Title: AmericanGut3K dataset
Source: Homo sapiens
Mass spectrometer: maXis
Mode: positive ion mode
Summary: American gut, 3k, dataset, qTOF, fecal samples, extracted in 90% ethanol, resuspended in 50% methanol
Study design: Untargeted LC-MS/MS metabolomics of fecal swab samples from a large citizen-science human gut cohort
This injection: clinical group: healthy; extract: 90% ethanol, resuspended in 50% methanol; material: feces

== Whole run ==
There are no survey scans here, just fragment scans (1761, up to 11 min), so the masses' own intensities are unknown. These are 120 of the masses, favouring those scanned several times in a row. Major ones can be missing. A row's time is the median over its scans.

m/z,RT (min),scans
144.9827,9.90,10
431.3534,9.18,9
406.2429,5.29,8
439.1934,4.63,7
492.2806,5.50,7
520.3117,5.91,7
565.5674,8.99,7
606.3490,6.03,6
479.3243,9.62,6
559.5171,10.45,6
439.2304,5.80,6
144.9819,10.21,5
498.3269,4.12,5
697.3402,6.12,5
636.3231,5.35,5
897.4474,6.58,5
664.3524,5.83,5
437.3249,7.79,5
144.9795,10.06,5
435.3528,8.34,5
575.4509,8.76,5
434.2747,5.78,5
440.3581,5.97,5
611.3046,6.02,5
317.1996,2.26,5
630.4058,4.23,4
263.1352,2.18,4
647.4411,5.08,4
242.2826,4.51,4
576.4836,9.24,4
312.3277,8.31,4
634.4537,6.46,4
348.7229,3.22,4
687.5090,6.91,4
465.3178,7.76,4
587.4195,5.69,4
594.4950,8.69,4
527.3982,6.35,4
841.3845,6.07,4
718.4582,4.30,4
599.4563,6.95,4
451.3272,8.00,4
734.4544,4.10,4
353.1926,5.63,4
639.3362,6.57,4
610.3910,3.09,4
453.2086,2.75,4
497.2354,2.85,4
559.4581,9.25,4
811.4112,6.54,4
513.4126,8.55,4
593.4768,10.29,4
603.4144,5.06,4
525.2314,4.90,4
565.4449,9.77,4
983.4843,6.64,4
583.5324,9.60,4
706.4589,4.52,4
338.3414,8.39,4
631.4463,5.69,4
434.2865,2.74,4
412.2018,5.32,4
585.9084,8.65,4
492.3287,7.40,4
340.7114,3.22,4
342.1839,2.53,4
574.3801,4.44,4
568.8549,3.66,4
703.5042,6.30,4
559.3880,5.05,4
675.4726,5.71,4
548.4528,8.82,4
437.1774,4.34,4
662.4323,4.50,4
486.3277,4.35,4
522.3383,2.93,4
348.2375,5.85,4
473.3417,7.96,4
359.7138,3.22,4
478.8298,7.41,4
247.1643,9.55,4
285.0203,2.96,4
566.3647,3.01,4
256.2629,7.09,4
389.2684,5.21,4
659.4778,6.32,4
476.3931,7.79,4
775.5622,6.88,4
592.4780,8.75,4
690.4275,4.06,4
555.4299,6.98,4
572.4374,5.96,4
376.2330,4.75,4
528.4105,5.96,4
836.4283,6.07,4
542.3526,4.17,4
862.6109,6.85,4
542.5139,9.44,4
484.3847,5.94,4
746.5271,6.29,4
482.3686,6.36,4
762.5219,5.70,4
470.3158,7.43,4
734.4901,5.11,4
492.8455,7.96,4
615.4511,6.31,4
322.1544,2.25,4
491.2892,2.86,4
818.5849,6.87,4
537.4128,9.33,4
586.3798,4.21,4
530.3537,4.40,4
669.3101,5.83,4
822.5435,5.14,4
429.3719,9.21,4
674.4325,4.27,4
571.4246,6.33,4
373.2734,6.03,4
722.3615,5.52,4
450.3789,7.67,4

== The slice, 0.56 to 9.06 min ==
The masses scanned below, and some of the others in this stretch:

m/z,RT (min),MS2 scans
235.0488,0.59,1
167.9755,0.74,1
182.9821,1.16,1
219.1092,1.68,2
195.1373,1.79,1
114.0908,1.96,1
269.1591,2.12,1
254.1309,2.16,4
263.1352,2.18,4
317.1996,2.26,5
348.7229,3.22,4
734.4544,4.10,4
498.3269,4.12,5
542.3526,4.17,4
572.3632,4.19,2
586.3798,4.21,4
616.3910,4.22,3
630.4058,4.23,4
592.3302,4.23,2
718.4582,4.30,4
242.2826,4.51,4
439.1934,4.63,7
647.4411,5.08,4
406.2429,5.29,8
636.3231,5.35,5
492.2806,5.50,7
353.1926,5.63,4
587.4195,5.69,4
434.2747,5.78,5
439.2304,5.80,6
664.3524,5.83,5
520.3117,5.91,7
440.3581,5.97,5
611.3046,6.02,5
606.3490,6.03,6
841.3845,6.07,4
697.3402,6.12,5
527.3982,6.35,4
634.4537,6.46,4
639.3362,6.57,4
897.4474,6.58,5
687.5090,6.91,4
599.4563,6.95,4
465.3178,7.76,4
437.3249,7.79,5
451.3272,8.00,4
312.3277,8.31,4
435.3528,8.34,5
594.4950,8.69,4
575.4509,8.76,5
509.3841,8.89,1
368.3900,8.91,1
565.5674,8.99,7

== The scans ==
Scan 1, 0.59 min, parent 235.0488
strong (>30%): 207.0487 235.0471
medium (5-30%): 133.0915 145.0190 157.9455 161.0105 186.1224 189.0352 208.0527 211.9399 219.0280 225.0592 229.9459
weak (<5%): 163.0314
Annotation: Reads as metal adduct ion. A better scan would help confirm this.

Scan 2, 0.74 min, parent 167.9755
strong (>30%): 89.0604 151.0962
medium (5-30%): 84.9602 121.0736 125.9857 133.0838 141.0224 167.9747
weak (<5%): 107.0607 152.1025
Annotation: Reads as inorganic or metal-containing ion. A better scan would help confirm this.

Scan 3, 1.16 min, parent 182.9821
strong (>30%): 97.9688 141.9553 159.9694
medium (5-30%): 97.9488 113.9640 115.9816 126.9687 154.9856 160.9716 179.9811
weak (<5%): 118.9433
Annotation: Reads as inorganic or metal-containing ion.

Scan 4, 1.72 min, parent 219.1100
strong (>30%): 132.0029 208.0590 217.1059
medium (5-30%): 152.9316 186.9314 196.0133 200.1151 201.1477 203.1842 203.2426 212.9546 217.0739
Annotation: Best ion formula, uncertain: C10H16N2NaO2+. This ion alone may not settle the call.

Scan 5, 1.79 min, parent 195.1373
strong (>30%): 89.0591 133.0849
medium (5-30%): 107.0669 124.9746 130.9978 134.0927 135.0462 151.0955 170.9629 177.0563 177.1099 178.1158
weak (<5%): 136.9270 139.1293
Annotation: Best ion formula, uncertain: C12H19O2+. Possibly formed in the source.

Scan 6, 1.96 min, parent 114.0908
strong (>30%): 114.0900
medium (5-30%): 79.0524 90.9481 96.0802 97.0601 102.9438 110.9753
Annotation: Ion C6H12NO+, likely [M+H]+ of C6H11NO; structure open.

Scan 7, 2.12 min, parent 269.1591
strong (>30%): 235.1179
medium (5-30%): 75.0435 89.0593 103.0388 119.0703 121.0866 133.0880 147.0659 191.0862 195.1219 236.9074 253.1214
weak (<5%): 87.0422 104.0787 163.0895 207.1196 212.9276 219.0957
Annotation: Ranked ion formulas (unconfirmed): C11H25O7+ 0.71. The first would be C11H24O7 as [M+H]+. Assuming C11H25O7+: assigned product ions: 235.1179 C10H19O6+, 195.1219 C8H19O5+, 147.0659 C6H11O4+, 121.0866 C5H13O3+, 119.0703 C5H11O3+, 103.0388 C4H7O3+, 89.0593 C4H9O2+, 75.0435 C3H7O2+.

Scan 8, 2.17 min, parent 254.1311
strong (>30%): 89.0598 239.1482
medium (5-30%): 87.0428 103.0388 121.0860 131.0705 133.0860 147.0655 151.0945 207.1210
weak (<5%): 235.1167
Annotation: Not annotated.

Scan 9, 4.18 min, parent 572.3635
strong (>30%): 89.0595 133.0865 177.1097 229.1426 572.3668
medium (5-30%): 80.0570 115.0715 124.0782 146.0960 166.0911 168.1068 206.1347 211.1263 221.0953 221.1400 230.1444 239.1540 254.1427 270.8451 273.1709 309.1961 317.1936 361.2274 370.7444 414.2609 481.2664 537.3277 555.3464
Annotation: Best ion formula, uncertain: C26H54NO12+. A better scan would help confirm this.
Peak formulas, by exact mass:
572.3668 = precursor
537.3277 = C26H49O11+
273.1709 = C17H23NO2+•
229.1426 = C12H21O4+
221.1400 = C13H19NO2+•
221.0953 = C16H13O+
146.0960 = C10H12N+
89.0595 = C4H9O2+

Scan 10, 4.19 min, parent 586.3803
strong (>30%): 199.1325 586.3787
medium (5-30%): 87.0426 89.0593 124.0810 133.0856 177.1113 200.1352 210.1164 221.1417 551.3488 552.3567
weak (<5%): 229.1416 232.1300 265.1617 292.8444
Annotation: Ion C27H56NO12+, likely [M+NH4]+ of C27H52O12; structure open. A better scan would help confirm this.
Peak formulas, by exact mass:
586.3787 = precursor
229.1416 = C12H21O4+
221.1417 = C13H19NO2+•
199.1325 = C11H19O3+
89.0593 = C4H9O2+

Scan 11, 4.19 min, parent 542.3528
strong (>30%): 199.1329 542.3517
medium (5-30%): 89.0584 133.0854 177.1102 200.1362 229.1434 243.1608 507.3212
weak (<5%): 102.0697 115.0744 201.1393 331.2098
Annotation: Best ion formula, uncertain: C25H52NO11+. A better scan would help confirm this.
Peak formulas, by exact mass:
542.3517 = precursor
229.1434 = C12H21O4+
199.1329 = C11H19O3+
115.0744 = C6H11O2+

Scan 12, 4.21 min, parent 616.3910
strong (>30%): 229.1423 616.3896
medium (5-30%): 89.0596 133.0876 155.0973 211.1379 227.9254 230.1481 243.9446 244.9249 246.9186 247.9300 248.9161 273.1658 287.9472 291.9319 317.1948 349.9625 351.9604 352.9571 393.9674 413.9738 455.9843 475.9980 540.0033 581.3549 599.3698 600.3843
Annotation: Ion C28H58NO13+, likely [M+NH4]+ of C28H54O13; structure open. A better scan would help confirm this.
Peak formulas, by exact mass:
616.3896 = precursor
581.3549 = C28H53O12+
317.1948 = C16H29O6+
229.1423 = C12H21O4+
89.0596 = C4H9O2+

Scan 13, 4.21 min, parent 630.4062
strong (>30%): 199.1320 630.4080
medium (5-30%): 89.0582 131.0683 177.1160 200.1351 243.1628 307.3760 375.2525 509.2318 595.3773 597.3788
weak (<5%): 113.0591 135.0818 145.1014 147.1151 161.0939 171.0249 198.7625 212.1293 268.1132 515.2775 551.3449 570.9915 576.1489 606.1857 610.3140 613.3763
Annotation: Ion C29H60NO13+, likely [M+NH4]+ of C29H56O13; structure open. A better scan would help confirm this.
Peak formulas, by exact mass:
630.4080 = precursor
613.3763 = C29H57O13+
551.3449 = C27H51O11+
268.1132 = C20H14N+
199.1320 = C11H19O3+
145.1014 = C11H13+
113.0591 = C6H9O2+

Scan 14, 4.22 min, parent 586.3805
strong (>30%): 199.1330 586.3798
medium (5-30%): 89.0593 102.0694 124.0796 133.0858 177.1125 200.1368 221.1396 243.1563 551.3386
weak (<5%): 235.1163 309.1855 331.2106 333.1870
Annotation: Ion C27H56NO12+, likely [M+NH4]+ of C27H52O12; structure open. A better scan would help confirm this.
Peak formulas, by exact mass:
586.3798 = precursor
551.3386 = C27H51O11+
309.1855 = C21H25O2+
235.1163 = C10H19O6+
199.1330 = C11H19O3+
89.0593 = C4H9O2+

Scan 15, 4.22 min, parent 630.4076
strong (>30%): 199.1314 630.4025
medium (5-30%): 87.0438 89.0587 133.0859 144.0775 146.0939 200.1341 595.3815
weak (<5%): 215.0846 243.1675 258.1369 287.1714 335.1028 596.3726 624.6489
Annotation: Ion C29H60NO13+, likely [M+NH4]+ of C29H56O13; structure open. A better scan would help confirm this.
Peak formulas, by exact mass:
630.4025 = precursor
215.0846 = C17H11+
199.1314 = C11H19O3+
89.0587 = C4H9O2+
87.0438 = C4H7O2+

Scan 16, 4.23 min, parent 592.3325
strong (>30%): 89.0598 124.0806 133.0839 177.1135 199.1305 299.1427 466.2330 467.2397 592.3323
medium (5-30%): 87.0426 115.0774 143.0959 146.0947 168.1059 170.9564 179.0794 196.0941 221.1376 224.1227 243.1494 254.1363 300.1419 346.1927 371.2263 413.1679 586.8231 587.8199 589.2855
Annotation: Best ion formula, uncertain: C28H50NO12+. A better scan would help confirm this.

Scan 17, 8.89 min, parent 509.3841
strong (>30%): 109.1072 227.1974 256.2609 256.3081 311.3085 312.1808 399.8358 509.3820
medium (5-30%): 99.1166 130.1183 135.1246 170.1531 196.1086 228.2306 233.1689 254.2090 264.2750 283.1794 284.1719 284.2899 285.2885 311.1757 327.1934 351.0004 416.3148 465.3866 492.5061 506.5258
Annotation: Best ion formula, uncertain: C30H53O6+. A better scan would help confirm this.

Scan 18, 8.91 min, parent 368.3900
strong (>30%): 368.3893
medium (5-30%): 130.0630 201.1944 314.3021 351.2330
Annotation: Best ion formula, uncertain: C24H50NO+. A better scan would help confirm this.

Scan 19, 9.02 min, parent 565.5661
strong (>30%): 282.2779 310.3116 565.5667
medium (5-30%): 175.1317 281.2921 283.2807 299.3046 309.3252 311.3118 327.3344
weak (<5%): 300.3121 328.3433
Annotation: Likely N-[2-(hexadecanoylamino)ethyl]octadecanamide, CCCCCCCCCCCCCCCCCC(=O)NCCNC(=O)CCCCCCCCCCCCCCC or a close isomer (C36H72N2O2, [M+H]+).
Peak formulas, by exact mass:
565.5667 = precursor
327.3344 = C20H43N2O+
310.3116 = C20H40NO+
309.3252 = C20H41N2+
299.3046 = C18H39N2O+
282.2779 = C18H36NO+

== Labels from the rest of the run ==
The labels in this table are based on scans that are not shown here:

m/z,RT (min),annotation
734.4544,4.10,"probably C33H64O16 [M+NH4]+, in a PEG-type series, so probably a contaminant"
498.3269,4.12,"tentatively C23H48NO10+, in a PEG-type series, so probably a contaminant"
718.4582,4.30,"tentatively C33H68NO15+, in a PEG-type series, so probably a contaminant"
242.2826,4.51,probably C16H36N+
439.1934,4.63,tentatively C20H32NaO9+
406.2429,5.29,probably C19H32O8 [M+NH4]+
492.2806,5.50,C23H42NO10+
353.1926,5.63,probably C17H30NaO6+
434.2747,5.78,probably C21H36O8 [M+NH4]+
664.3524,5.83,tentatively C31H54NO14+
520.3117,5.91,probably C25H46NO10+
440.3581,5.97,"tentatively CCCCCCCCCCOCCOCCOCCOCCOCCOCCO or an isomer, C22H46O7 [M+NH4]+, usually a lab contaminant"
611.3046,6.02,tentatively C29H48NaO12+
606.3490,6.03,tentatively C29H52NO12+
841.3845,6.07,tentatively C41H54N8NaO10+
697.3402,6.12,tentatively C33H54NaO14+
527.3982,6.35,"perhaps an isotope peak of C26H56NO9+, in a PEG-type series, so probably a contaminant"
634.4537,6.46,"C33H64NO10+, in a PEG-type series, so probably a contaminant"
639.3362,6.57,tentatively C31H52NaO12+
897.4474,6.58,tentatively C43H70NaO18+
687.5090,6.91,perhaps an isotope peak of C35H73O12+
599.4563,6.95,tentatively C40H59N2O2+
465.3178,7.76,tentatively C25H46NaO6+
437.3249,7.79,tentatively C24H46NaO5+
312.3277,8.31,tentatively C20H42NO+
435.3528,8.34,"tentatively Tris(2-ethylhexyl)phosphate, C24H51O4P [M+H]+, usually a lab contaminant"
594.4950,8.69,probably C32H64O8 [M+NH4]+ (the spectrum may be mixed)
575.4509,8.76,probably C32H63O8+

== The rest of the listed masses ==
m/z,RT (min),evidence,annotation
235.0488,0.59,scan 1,probably a metal adduct ion
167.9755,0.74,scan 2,probably an inorganic or metal-containing ion
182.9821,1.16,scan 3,probably an inorganic or metal-containing ion
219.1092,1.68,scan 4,tentatively C10H16N2NaO2+
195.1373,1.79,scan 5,tentatively C12H19O2+
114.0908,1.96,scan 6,probably C6H11NO [M+H]+
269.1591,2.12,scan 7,unlabelled
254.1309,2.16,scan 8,unlabelled
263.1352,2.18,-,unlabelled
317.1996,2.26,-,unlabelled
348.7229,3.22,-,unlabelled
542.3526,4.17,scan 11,"tentatively C25H52NO11+, in a PEG-type series, so probably a contaminant"
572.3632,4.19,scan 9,"tentatively C26H54NO12+, in a PEG-type series, so probably a contaminant"
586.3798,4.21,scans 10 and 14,"probably C27H52O12 [M+NH4]+, in a PEG-type series, so probably a contaminant"
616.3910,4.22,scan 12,"probably C28H54O13 [M+NH4]+, in a PEG-type series, so probably a contaminant"
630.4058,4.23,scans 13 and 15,"probably C29H56O13 [M+NH4]+, in a PEG-type series, so probably a contaminant"
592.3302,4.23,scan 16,tentatively C28H50NO12+
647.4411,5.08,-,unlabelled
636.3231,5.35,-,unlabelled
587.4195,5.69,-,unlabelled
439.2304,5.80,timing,probably [M+Na]+ of the molecule that gives 434.2747 (C21H36O8)
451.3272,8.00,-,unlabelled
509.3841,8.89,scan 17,tentatively C30H53O6+
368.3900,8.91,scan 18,tentatively C24H50NO+
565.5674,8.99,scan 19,"likely N-[2-(hexadecanoylamino)ethyl]octadecanamide or an isomer, C36H72N2O2 [M+H]+, usually a lab contaminant"

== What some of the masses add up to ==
- At 5.78 min, 2 masses probably come from one molecule, C21H36O8: 434.2747 [M+NH4]+ and 439.2304 [M+Na]+.